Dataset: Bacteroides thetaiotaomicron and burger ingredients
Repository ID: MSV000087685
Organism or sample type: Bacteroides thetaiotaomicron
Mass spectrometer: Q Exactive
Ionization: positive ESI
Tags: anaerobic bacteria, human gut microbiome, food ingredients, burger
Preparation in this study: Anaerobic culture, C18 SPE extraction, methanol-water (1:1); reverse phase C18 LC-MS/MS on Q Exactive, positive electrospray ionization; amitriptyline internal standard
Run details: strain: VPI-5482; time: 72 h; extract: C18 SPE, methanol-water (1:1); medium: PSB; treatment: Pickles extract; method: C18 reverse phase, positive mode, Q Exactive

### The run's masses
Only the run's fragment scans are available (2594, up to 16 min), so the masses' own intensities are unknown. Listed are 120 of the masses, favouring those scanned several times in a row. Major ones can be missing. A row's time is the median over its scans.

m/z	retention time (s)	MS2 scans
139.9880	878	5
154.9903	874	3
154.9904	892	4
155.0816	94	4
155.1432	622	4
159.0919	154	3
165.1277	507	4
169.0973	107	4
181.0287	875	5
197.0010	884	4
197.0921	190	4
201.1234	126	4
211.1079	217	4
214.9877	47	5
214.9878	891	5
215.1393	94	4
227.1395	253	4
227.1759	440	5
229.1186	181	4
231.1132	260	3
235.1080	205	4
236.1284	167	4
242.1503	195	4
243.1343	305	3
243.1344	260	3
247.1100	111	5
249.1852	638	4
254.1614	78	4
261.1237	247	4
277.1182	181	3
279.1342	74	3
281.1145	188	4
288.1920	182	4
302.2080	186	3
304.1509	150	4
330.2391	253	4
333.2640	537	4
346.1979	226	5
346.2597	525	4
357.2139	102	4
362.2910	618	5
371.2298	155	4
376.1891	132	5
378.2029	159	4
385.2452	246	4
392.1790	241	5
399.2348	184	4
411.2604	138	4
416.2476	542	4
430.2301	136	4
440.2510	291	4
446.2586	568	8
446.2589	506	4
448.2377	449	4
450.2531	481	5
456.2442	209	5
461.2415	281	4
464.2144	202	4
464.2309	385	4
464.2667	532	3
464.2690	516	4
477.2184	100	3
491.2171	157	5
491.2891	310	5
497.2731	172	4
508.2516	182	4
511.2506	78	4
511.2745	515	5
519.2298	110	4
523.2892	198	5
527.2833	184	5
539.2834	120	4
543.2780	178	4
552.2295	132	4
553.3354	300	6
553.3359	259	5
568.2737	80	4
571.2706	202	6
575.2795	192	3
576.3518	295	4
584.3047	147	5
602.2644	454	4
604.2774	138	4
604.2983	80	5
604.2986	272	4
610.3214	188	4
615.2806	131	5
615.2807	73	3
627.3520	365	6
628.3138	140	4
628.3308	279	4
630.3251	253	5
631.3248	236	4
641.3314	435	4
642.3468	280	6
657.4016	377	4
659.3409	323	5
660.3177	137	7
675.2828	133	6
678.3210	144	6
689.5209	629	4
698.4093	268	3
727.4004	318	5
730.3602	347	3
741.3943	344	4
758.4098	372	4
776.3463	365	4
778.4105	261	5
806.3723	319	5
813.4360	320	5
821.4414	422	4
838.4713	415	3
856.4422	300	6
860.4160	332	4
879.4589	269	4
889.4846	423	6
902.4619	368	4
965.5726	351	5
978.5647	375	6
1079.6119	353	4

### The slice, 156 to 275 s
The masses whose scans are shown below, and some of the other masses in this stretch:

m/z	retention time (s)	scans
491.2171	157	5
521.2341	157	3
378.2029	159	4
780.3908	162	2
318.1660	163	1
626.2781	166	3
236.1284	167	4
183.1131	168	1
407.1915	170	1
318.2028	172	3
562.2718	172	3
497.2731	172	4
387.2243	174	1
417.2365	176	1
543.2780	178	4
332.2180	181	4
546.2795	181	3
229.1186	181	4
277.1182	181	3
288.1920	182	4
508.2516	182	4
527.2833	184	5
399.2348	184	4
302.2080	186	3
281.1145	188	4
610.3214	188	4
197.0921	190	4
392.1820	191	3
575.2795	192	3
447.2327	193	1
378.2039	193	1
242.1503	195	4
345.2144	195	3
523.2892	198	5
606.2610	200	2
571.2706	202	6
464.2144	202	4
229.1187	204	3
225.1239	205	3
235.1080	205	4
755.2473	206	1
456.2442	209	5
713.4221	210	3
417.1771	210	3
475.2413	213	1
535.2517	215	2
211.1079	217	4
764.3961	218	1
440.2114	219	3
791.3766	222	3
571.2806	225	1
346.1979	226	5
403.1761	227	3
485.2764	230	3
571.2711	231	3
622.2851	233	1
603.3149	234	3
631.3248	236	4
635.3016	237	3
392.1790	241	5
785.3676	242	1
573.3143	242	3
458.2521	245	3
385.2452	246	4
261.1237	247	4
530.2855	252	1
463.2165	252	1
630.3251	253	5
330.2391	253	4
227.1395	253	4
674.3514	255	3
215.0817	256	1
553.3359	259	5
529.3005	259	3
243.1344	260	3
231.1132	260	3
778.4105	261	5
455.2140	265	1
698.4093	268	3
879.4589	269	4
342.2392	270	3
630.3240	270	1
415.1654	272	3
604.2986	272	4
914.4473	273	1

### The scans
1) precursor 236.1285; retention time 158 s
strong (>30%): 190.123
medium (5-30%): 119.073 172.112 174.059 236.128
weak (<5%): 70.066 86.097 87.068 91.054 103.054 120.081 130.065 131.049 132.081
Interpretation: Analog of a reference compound (O=C(O)C(Cc1ccccc1)NCC(O)C(O)CO); mass difference -34.0055, -H2O2. Likely C13H17NO3, observed as [M+H]+. Treat the relationship as a lead only.
Peak formulas, by exact mass:
- m/z 236.128 precursor
- m/z 190.123 C12H16NO+
- m/z 172.112 C12H14N+
- m/z 132.081 C9H10N+
- m/z 131.049 C9H7O+
- m/z 120.081 C8H10N+
- m/z 103.054 C8H7+
- m/z 70.066 C4H8N+

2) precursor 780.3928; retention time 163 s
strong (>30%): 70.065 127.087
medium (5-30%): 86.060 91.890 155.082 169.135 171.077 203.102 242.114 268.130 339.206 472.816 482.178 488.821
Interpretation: Best ion formula, uncertain: C34H54N9O12+. Confidence 0.89. Likely class: Polypeptides.
Peak formulas, by exact mass:
- m/z 482.178 C21H28N3O10+
- m/z 203.102 C8H15N2O4+
- m/z 171.077 C7H11N2O3+
- m/z 169.135 C9H17N2O+
- m/z 155.082 C7H11N2O2+
- m/z 127.087 C6H11N2O+
- m/z 86.060 C4H8NO+
- m/z 70.065 C4H8N+

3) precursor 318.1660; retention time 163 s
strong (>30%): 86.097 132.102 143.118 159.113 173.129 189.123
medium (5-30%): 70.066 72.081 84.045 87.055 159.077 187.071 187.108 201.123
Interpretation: C13H24N3O6+; most likely C13H23N3O6 as [M+H]+. No structure assigned. Confidence 0.98.
Peak formulas, by exact mass:
- m/z 201.123 C9H17N2O3+
- m/z 189.123 C8H17N2O3+
- m/z 187.108 C8H15N2O3+
- m/z 187.071 C7H11N2O4+
- m/z 173.129 C8H17N2O2+
- m/z 159.113 C7H15N2O2+
- m/z 159.077 C6H11N2O3+
- m/z 143.118 C7H15N2O+
- m/z 132.102 C6H14NO2+
- m/z 87.055 C3H7N2O+
- m/z 86.097 C5H12N+
- m/z 84.045 C4H6NO+
- m/z 72.081 C4H10N+
- m/z 70.066 C4H8N+

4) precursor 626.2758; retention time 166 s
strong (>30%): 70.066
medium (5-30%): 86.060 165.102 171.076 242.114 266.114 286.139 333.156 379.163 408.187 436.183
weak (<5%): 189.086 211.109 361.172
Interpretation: Best ion formula, uncertain: C26H40N7O11+. Confidence 0.57.
Peak formulas, by exact mass:
- m/z 266.114 C12H16N3O4+
- m/z 171.076 C7H11N2O3+
- m/z 165.102 C9H13N2O+
- m/z 86.060 C4H8NO+
- m/z 70.066 C4H8N+

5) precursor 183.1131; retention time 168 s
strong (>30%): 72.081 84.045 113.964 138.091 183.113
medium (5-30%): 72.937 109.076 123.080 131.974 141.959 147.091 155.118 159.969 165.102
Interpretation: Composition C9H15N2O2+; not identified further. Confidence 0.97. Likely class: Carboxylic acids and derivatives. May be an in-source fragment.
Peak formulas, by exact mass:
- m/z 183.113 precursor
- m/z 165.102 C9H13N2O+
- m/z 155.118 C8H15N2O+
- m/z 147.091 C9H11N2+
- m/z 138.091 C8H12NO+
- m/z 123.080 C8H11O+
- m/z 109.076 C6H9N2+
- m/z 84.045 C4H6NO+
- m/z 72.081 C4H10N+

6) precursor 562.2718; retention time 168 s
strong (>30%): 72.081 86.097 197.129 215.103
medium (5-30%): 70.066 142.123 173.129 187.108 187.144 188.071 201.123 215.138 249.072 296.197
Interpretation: C23H40N5O11+; most likely C23H39N5O11 as [M+H]+. No structure assigned. Confidence 0.99. Likely class: Carboxylic acids and derivatives.
Peak formulas, by exact mass:
- m/z 296.197 C15H26N3O3+
- m/z 249.072 C8H13N2O7+
- m/z 215.138 C10H19N2O3+
- m/z 215.103 C9H15N2O4+
- m/z 201.123 C9H17N2O3+
- m/z 197.129 C10H17N2O2+
- m/z 188.071 C11H10NO2+
- m/z 187.144 C9H19N2O2+
- m/z 187.108 C8H15N2O3+
- m/z 173.129 C8H17N2O2+
- m/z 142.123 C8H16NO+
- m/z 86.097 C5H12N+
- m/z 72.081 C4H10N+
- m/z 70.066 C4H8N+
Candidates for C23H39N5O11 [M+H]+, with the chance of each:
- CCC(C)C(N)C(=O)NC(C(=O)NC(C(=O)NC(CC(=O)O)C(=O)NC(CC(=O)O)C(=O)O)C(C)C)C(C)O (in silico): 17%
- something else: 83%

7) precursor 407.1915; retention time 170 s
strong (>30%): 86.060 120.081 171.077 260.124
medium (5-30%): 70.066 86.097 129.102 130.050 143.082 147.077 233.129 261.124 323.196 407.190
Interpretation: C19H27N4O6+; most likely C19H26N4O6 as [M+H]+. No structure assigned. Confidence 0.93. Likely class: Carboxylic acids and derivatives.
Peak formulas, by exact mass:
- m/z 407.190 precursor
- m/z 323.196 C17H27N2O4+
- m/z 261.124 C14H17N2O3+
- m/z 260.124 C10H18N3O5+
- m/z 233.129 C13H17N2O2+
- m/z 171.077 C7H11N2O3+
- m/z 147.077 C5H11N2O3+
- m/z 143.082 C6H11N2O2+
- m/z 130.050 C5H8NO3+
- m/z 129.102 C6H13N2O+
- m/z 120.081 C8H10N+
- m/z 86.097 C5H12N+
- m/z 86.060 C4H8NO+
- m/z 70.066 C4H8N+

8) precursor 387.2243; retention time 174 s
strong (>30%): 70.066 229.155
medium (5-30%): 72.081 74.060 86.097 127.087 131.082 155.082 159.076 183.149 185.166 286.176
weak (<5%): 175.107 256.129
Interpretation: C17H31N4O6+; most likely C17H30N4O6 as [M+H]+. No structure assigned. Confidence 1.00. Likely class: Polypeptides.
Peak formulas, by exact mass:
- m/z 286.176 C13H24N3O4+
- m/z 256.129 C11H18N3O4+
- m/z 229.155 C11H21N2O3+
- m/z 185.166 C10H21N2O+
- m/z 183.149 C10H19N2O+
- m/z 159.076 C6H11N2O3+
- m/z 155.082 C7H11N2O2+
- m/z 131.082 C5H11N2O2+
- m/z 127.087 C6H11N2O+
- m/z 86.097 C5H12N+
- m/z 74.060 C3H8NO+
- m/z 72.081 C4H10N+
- m/z 70.066 C4H8N+
Candidates for C17H30N4O6 [M+H]+, with the chance of each:
- CCC(C)C(NC(=O)C1CCCN1C(=O)CNC(=O)C(N)C(C)O)C(=O)O (in silico): 8%
- CC(C)CC(NC(=O)C1CCCN1C(=O)CNC(=O)C(N)C(C)O)C(=O)O (in silico): 5%
- something else: 87%

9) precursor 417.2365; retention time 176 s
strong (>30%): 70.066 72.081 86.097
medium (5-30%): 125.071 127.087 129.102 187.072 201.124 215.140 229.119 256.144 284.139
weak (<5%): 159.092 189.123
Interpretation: C18H33N4O7+; most likely C18H32N4O7 as [M+H]+. No structure assigned. Confidence 0.88.
Peak formulas, by exact mass:
- m/z 284.139 C16H18N3O2+
- m/z 256.144 C15H18N3O+
- m/z 229.119 C10H17N2O4+
- m/z 215.140 C10H19N2O3+
- m/z 201.124 C9H17N2O3+
- m/z 189.123 C8H17N2O3+
- m/z 187.072 C7H11N2O4+
- m/z 159.092 C10H11N2+
- m/z 129.102 C6H13N2O+
- m/z 127.087 C6H11N2O+
- m/z 125.071 C6H9N2O+
- m/z 86.097 C5H12N+
- m/z 72.081 C4H10N+
- m/z 70.066 C4H8N+

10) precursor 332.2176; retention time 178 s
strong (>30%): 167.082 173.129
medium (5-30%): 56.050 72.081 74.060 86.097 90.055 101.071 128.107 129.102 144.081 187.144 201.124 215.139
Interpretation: C15H30N3O5+; most likely C15H29N3O5 as [M+H]+. No structure assigned. Confidence 0.98.
Peak formulas, by exact mass:
- m/z 215.139 C10H19N2O3+
- m/z 201.124 C9H17N2O3+
- m/z 187.144 C9H19N2O2+
- m/z 173.129 C8H17N2O2+
- m/z 167.082 C8H11N2O2+
- m/z 144.081 C10H10N+
- m/z 129.102 C6H13N2O+
- m/z 128.107 C7H14NO+
- m/z 101.071 C4H9N2O+
- m/z 90.055 C3H8NO2+
- m/z 86.097 C5H12N+
- m/z 74.060 C3H8NO+
- m/z 72.081 C4H10N+
- m/z 56.050 C3H6N+
Candidates for C15H29N3O5 [M+H]+, with the chance of each:
- Thr-Val-Leu, CC(C)CC(NC(=O)C(NC(=O)C(N)C(C)O)C(C)C)C(=O)O: 20%
- Thr-Val-Ile, CCC(C)C(NC(=O)C(NC(=O)C(N)C(C)O)C(C)C)C(=O)O: 14%
- something else: 66%

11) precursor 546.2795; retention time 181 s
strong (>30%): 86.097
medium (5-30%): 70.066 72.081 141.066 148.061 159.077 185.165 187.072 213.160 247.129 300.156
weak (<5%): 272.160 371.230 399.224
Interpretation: C23H40N5O10+; most likely C23H39N5O10 as [M+H]+. No structure assigned. Confidence 0.98. Likely class: Carboxylic acids and derivatives.
Peak formulas, by exact mass:
- m/z 300.156 C13H22N3O5+
- m/z 272.160 C12H22N3O4+
- m/z 247.129 C10H19N2O5+
- m/z 213.160 C11H21N2O2+
- m/z 187.072 C7H11N2O4+
- m/z 185.165 C10H21N2O+
- m/z 159.077 C6H11N2O3+
- m/z 148.061 C5H10NO4+
- m/z 141.066 C6H9N2O2+
- m/z 86.097 C5H12N+
- m/z 72.081 C4H10N+
- m/z 70.066 C4H8N+
Candidates for C23H39N5O10 [M+H]+, with the chance of each:
- CCC(C)C(NC(=O)C(CCC(=O)O)NC(=O)CN)C(=O)NC(C(=O)NC(CCC(=O)O)C(=O)O)C(C)C (in silico): 13%
- something else: 87%

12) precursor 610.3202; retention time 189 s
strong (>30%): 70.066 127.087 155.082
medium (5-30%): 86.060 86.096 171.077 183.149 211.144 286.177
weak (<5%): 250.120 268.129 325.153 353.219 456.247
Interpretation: C27H44N7O9+; most likely C27H43N7O9 as [M+H]+. No structure assigned. Confidence 0.93. Likely class: Polypeptides.
Peak formulas, by exact mass:
- m/z 353.219 C17H29N4O4+
- m/z 286.177 C13H24N3O4+
- m/z 268.129 C12H18N3O4+
- m/z 211.144 C11H19N2O2+
- m/z 183.149 C10H19N2O+
- m/z 171.077 C7H11N2O3+
- m/z 155.082 C7H11N2O2+
- m/z 127.087 C6H11N2O+
- m/z 86.096 C5H12N+
- m/z 86.060 C4H8NO+
- m/z 70.066 C4H8N+
Candidates for C27H43N7O9 [M+H]+, with the chance of each:
- CC(C)CC(NC(=O)C1CCCN1C(=O)CNC(=O)C1CC(O)CN1C(=O)C1CCCN1C(=O)CN)C(=O)NCC(=O)O (in silico): 18%
- something else: 82%

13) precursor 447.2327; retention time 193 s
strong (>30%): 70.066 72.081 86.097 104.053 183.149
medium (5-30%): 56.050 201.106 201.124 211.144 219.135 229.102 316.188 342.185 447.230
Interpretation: Small ions: 86.097 C5H12N+, 72.081 C4H10N+, 70.066 C4H8N+. Possible markers: 86.097 (leucine or isoleucine immonium), 70.066 (proline immonium).

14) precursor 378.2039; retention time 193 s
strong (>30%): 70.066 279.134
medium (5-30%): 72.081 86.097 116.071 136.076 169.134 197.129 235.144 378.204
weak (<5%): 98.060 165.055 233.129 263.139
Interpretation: Small ions: 169.134 C9H17N2O+, 136.076 C8H10NO+, 116.071 C5H10NO2+, 86.097 C5H12N+, 72.081 C4H10N+, 70.066 C4H8N+. Possible markers: 136.076 (tyrosine immonium), 70.066 (proline immonium).

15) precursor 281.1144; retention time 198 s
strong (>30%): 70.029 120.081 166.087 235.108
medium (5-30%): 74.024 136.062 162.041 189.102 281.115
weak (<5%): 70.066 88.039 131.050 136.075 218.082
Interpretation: Level 3: C13H16N2O5 | [M+H]+ | Asp-Phe or isomer | NC(CC(=O)O)C(=O)NC(Cc1ccccc1)C(=O)O. Compound class: Organic acids and derivatives / Carboxylic acids and derivatives.
Peak formulas, by exact mass:
- m/z 281.115 precursor
- m/z 235.108 C12H15N2O3+
- m/z 166.087 C9H12NO2+
- m/z 131.050 C9H7O+
- m/z 120.081 C8H10N+
- m/z 88.039 C3H6NO2+
- m/z 70.029 C3H4NO+

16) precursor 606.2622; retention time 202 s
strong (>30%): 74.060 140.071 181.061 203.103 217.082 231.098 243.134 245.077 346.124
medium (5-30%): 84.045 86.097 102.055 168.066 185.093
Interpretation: C24H40N5O13+; most likely C24H39N5O13 as [M+H]+. No structure assigned. Confidence 0.97. Likely class: Carboxylic acids and derivatives.
Peak formulas, by exact mass:
- m/z 346.124 C13H20N3O8+
- m/z 245.077 C9H13N2O6+
- m/z 243.134 C11H19N2O4+
- m/z 231.098 C9H15N2O5+
- m/z 217.082 C8H13N2O5+
- m/z 203.103 C8H15N2O4+
- m/z 185.093 C8H13N2O3+
- m/z 181.061 C8H9N2O3+
- m/z 168.066 C8H10NO3+
- m/z 140.071 C7H10NO2+
- m/z 102.055 C4H8NO2+
- m/z 86.097 C5H12N+
- m/z 84.045 C4H6NO+
- m/z 74.060 C3H8NO+

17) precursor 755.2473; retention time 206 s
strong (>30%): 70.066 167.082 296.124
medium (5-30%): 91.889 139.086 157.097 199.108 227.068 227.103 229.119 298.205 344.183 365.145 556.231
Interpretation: Best ion formula, uncertain: C27H44N6O17P+. Confidence 0.53.
Peak formulas, by exact mass:
- m/z 296.124 C13H18N3O5+
- m/z 229.119 C10H17N2O4+
- m/z 167.082 C8H11N2O2+
- m/z 70.066 C4H8N+

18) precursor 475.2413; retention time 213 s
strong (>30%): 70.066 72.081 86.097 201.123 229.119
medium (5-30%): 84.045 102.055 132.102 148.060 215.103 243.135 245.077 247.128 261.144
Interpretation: C20H35N4O9+; most likely C20H34N4O9 as [M+H]+. No structure assigned. Confidence 0.98. Likely class: Polypeptides.
Peak formulas, by exact mass:
- m/z 261.144 C11H21N2O5+
- m/z 247.128 C10H19N2O5+
- m/z 245.077 C9H13N2O6+
- m/z 243.135 C11H19N2O4+
- m/z 229.119 C10H17N2O4+
- m/z 215.103 C9H15N2O4+
- m/z 201.123 C9H17N2O3+
- m/z 148.060 C5H10NO4+
- m/z 132.102 C6H14NO2+
- m/z 102.055 C4H8NO2+
- m/z 86.097 C5H12N+
- m/z 84.045 C4H6NO+
- m/z 72.081 C4H10N+
- m/z 70.066 C4H8N+

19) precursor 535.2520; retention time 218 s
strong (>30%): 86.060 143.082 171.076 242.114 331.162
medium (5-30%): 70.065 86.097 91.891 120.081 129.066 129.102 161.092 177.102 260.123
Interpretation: C24H35N6O8+; most likely C24H34N6O8 as [M+H]+. No structure assigned. Confidence 0.98. Likely class: Carboxylic acids and derivatives.
Peak formulas, by exact mass:
- m/z 331.162 C13H23N4O6+
- m/z 242.114 C10H16N3O4+
- m/z 177.102 C10H13N2O+
- m/z 171.076 C7H11N2O3+
- m/z 161.092 C6H13N2O3+
- m/z 143.082 C6H11N2O2+
- m/z 129.102 C6H13N2O+
- m/z 129.066 C5H9N2O2+
- m/z 120.081 C8H10N+
- m/z 86.097 C5H12N+
- m/z 86.060 C4H8NO+
- m/z 70.065 C4H8N+
Candidates for C24H34N6O8 [M+H]+, with the chance of each:
- CC(NC(=O)C(C)NC(=O)CNC(=O)C1CC(O)CN1C(=O)C(Cc1ccccc1)NC(=O)CN)C(=O)O (in silico): 19%
- something else: 81%

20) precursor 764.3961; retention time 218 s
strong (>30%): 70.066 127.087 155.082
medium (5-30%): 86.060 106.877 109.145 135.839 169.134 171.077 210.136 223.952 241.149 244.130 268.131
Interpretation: Best ion formula, uncertain: C34H54N9O11+. Confidence 0.58.
Peak formulas, by exact mass:
- m/z 268.131 C13H14N7+
- m/z 244.130 C10H18N3O4+
- m/z 210.136 C9H16N5O+
- m/z 171.077 C7H11N2O3+
- m/z 169.134 C9H17N2O+
- m/z 155.082 C7H11N2O2+
- m/z 127.087 C6H11N2O+
- m/z 86.060 C4H8NO+
- m/z 70.066 C4H8N+

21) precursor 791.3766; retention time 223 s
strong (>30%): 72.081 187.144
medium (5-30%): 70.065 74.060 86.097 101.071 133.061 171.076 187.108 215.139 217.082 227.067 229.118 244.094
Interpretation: C32H55N8O15+; most likely C32H54N8O15 as [M+H]+. No structure assigned. Confidence 0.90. Likely class: Carboxylic acids and derivatives.
Peak formulas, by exact mass:
- m/z 229.118 C10H17N2O4+
- m/z 227.067 C9H11N2O5+
- m/z 217.082 C8H13N2O5+
- m/z 215.139 C10H19N2O3+
- m/z 187.144 C9H19N2O2+
- m/z 187.108 C8H15N2O3+
- m/z 171.076 C7H11N2O3+
- m/z 133.061 C4H9N2O3+
- m/z 101.071 C4H9N2O+
- m/z 86.097 C5H12N+
- m/z 74.060 C3H8NO+
- m/z 72.081 C4H10N+
- m/z 70.065 C4H8N+

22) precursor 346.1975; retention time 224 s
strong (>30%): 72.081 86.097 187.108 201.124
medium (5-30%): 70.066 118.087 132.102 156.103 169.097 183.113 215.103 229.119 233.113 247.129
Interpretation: [M+H]+ of C15H27N3O6; a weak lead is Asp-Leu-Val, CC(C)CC(NC(=O)C(N)CC(=O)O)C(=O)NC(C(=O)O)C(C)C or something close to it. Confidence 0.52.
Peak formulas, by exact mass:
- m/z 247.129 C10H19N2O5+
- m/z 233.113 C9H17N2O5+
- m/z 229.119 C10H17N2O4+
- m/z 215.103 C9H15N2O4+
- m/z 201.124 C9H17N2O3+
- m/z 187.108 C8H15N2O3+
- m/z 183.113 C9H15N2O2+
- m/z 169.097 C8H13N2O2+
- m/z 156.103 C8H14NO2+
- m/z 132.102 C6H14NO2+
- m/z 118.087 C5H12NO2+
- m/z 86.097 C5H12N+
- m/z 72.081 C4H10N+
- m/z 70.066 C4H8N+
Candidates for C15H27N3O6 [M+H]+, with the chance of each:
- Asp-Leu-Val, CC(C)CC(NC(=O)C(N)CC(=O)O)C(=O)NC(C(=O)O)C(C)C: 8%
- Asp-Ile-Val, CCC(C)C(NC(=O)C(N)CC(=O)O)C(=O)NC(C(=O)O)C(C)C: 7%
- something else: 85%

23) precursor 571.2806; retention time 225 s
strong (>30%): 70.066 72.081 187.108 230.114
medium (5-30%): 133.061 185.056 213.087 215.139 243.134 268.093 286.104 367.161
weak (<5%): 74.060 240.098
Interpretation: Small ions: 72.081 C4H10N+, 70.066 C4H8N+. Possible markers: 70.066 (proline immonium). Formula candidates: C22H43N4O13+, score 0.12.

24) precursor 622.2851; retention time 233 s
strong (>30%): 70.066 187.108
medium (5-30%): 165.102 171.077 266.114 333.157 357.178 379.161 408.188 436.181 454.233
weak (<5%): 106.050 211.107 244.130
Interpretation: C27H40N7O10+; most likely C27H39N7O10 as [M+H]+. No structure assigned. Confidence 0.90. Likely class: Polypeptides.
Peak formulas, by exact mass:
- m/z 357.178 C15H25N4O6+
- m/z 187.108 C8H15N2O3+
- m/z 171.077 C7H11N2O3+
- m/z 165.102 C9H13N2O+
- m/z 106.050 C3H8NO3+
- m/z 70.066 C4H8N+
Candidates for C27H39N7O10 [M+H]+, with the chance of each:
- CC(NC(=O)C1CCCN1C(=O)CNC(=O)C1CC(O)CN1C(=O)C1CCCN1C(=O)CNC(=O)C1CCC(=O)N1)C(=O)O (in silico): 18%
- something else: 82%

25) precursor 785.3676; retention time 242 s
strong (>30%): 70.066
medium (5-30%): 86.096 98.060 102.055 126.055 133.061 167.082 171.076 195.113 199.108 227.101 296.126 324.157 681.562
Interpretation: C33H53N8O14+; most likely C33H52N8O14 as [M+H]+. No structure assigned. Confidence 0.95. Likely class: Polypeptides.
Peak formulas, by exact mass:
- m/z 227.101 C8H13N5O3+•
- m/z 199.108 C9H15N2O3+
- m/z 195.113 C10H15N2O2+
- m/z 171.076 C7H11N2O3+
- m/z 167.082 C8H11N2O2+
- m/z 133.061 C4H9N2O3+
- m/z 126.055 C6H8NO2+
- m/z 102.055 C4H8NO2+
- m/z 98.060 C5H8NO+
- m/z 86.096 C5H12N+
- m/z 70.066 C4H8N+
Candidates for C33H52N8O14 [M+H]+, with the chance of each:
- CC(C)CC(NC(=O)C(CCC(=O)O)NC(=O)C1CCCN1C(=O)C1CCCN1C(=O)C(CO)NC(=O)C(N)CCC(=O)O)C(=O)NC(CC(N)=O)C(=O)O (in silico): 10%
- CCC(C)C(NC(=O)C(CCC(=O)O)NC(=O)C1CCCN1C(=O)C1CCCN1C(=O)C(CO)NC(=O)C(N)CCC(=O)O)C(=O)NC(CC(N)=O)C(=O)O (in silico): 4%
- something else: 86%

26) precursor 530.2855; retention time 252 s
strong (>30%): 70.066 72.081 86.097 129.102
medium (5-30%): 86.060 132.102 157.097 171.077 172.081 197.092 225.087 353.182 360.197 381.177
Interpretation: Small ions: 171.077 C7H11N2O3+, 157.097 C7H13N2O2+, 132.102 C6H14NO2+, 129.102 C6H13N2O+, 86.097 C5H12N+, 86.060 C4H8NO+, 72.081 C4H10N+, 70.066 C4H8N+. Possible markers: 86.097 (leucine or isoleucine immonium), 70.066 (proline immonium).

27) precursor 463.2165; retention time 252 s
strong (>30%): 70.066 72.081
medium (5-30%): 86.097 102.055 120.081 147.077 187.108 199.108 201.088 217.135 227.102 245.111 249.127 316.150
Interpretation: Small ions: 147.077 C5H11N2O3+, 120.081 C8H10N+, 102.055 C4H8NO2+, 86.097 C5H12N+, 72.081 C4H10N+, 70.066 C4H8N+. Possible markers: 120.081 (phenylalanine immonium), 86.097 (leucine or isoleucine immonium), 70.066 (proline immonium).

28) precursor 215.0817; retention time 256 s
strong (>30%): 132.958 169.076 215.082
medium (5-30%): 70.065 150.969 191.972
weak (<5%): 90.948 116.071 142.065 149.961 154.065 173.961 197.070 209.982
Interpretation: C12H11N2O2+; most likely C12H10N2O2 as [M+H]+. No structure assigned.

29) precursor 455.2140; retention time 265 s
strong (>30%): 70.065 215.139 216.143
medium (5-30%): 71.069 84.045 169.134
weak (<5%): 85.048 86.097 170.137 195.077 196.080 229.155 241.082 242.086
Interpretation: Composition C20H31N4O8+; not identified further. Confidence 0.98. Likely class: Polypeptides.
Peak formulas, by exact mass:
- m/z 215.139 C10H19N2O3+
- m/z 169.134 C9H17N2O+
- m/z 84.045 C4H6NO+
- m/z 70.065 C4H8N+

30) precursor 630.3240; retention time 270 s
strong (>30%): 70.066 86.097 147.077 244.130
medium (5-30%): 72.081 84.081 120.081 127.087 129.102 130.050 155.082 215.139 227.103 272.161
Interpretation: C30H44N7O8+; most likely C30H43N7O8 as [M+H]+. No structure assigned. Confidence 0.87. Likely class: Polypeptides. A better scan would help confirm this.
Peak formulas, by exact mass:
- m/z 272.161 C12H22N3O4+
- m/z 244.130 C10H18N3O4+
- m/z 227.103 C10H15N2O4+
- m/z 215.139 C10H19N2O3+
- m/z 155.082 C7H11N2O2+
- m/z 147.077 C5H11N2O3+
- m/z 130.050 C5H8NO3+
- m/z 129.102 C6H13N2O+
- m/z 127.087 C6H11N2O+
- m/z 120.081 C8H10N+
- m/z 86.097 C5H12N+
- m/z 84.081 C5H10N+
- m/z 72.081 C4H10N+
- m/z 70.066 C4H8N+
Candidates for C30H43N7O8 [M+H]+, with the chance of each:
- NCCCCC(NC(=O)C1CCC(=O)N1)C(=O)NC(Cc1ccccc1)C(=O)N1CCCC1C(=O)NC(CCC(N)=O)C(=O)O (in silico): 18%
- something else: 82%

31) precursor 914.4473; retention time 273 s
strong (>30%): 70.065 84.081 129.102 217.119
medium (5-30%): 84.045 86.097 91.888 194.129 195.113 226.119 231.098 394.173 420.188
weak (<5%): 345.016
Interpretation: Small ions: 129.102 C6H13N2O+, 86.097 C5H12N+, 84.081 C5H10N+, 84.045 C4H6NO+, 70.065 C4H8N+. Possible markers: 84.081 (lysine or pipecolate immonium), 70.065 (proline immonium).

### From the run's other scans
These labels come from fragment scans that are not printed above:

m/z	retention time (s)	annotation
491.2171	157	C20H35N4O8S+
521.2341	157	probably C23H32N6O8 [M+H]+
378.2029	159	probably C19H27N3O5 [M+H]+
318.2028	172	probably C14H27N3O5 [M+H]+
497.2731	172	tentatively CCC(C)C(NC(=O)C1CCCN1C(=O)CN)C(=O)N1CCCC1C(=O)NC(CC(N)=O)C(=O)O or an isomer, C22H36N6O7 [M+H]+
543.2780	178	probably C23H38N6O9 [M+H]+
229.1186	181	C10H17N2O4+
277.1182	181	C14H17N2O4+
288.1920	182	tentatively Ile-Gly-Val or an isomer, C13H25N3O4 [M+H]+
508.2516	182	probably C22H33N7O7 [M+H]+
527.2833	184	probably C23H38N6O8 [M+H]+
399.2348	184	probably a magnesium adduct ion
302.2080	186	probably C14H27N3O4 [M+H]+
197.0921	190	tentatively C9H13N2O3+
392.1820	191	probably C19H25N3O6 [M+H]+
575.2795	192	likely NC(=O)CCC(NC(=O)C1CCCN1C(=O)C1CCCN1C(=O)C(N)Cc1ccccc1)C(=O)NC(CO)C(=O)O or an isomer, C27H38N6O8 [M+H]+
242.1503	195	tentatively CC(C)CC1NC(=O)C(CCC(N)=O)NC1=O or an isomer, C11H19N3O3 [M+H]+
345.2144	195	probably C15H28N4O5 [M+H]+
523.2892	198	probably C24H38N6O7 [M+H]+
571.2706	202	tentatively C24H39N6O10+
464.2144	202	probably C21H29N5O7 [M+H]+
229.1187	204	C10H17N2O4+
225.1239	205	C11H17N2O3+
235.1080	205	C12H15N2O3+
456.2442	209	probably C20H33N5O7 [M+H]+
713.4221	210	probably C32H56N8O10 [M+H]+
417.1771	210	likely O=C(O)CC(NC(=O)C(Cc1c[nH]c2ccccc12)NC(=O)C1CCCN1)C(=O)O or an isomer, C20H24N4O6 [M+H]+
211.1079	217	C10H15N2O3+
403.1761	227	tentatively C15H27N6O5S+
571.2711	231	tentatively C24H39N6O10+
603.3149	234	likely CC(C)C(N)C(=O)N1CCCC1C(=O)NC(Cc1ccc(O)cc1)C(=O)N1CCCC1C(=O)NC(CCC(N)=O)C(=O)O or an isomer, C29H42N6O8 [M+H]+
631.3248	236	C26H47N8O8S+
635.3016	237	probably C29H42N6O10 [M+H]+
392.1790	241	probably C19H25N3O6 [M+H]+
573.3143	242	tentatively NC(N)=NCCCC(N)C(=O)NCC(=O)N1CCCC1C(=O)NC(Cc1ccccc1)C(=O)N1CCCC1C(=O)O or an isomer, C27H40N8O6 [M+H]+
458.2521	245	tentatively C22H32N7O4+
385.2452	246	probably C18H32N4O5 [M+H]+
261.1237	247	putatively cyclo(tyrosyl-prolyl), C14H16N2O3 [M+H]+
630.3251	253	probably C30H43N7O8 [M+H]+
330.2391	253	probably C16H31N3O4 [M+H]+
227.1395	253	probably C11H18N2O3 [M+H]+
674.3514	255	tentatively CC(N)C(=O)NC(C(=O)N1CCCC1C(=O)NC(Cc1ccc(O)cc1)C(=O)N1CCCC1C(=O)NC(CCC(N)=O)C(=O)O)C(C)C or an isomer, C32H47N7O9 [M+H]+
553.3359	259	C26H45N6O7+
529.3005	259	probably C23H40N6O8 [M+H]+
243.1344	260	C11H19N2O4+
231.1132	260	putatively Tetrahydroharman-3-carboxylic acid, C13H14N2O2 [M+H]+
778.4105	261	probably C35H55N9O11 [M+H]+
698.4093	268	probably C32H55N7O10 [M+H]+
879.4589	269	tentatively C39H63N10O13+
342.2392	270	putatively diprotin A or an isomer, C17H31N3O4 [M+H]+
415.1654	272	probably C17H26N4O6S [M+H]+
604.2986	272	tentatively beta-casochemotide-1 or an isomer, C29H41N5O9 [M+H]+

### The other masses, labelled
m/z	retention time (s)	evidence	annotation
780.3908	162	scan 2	tentatively C34H54N9O12+
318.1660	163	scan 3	probably C13H23N3O6 [M+H]+
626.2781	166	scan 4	tentatively C26H40N7O11+
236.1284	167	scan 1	probably C13H17NO3 [M+H]+
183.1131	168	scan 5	C9H15N2O2+
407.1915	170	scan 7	probably C19H26N4O6 [M+H]+
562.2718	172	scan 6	probably C23H39N5O11 [M+H]+
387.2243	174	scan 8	probably C17H30N4O6 [M+H]+
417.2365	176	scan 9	probably C18H32N4O7 [M+H]+
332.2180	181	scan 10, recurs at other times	probably C15H29N3O5 [M+H]+ (perhaps background, or a peak's tail)
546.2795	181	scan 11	probably C23H39N5O10 [M+H]+
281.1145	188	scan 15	tentatively Asp-Phe or an isomer, C13H16N2O5 [M+H]+
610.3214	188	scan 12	probably C27H43N7O9 [M+H]+
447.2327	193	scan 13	not assigned
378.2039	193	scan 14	not assigned
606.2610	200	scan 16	probably C24H39N5O13 [M+H]+
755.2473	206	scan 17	tentatively C27H44N6O17P+
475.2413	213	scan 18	probably C20H34N4O9 [M+H]+
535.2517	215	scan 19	probably C24H34N6O8 [M+H]+
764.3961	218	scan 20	tentatively C34H54N9O11+
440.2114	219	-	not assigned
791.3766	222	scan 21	probably C32H54N8O15 [M+H]+
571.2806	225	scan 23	not assigned
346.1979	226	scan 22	tentatively Asp-Leu-Val or an isomer, C15H27N3O6 [M+H]+
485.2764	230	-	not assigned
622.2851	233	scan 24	probably C27H39N7O10 [M+H]+
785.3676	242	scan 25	probably C33H52N8O14 [M+H]+
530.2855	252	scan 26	not assigned
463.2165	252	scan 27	not assigned
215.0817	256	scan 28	probably C12H10N2O2 [M+H]+
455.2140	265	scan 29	C20H31N4O8+
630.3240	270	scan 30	probably C30H43N7O8 [M+H]+
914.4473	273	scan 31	not assigned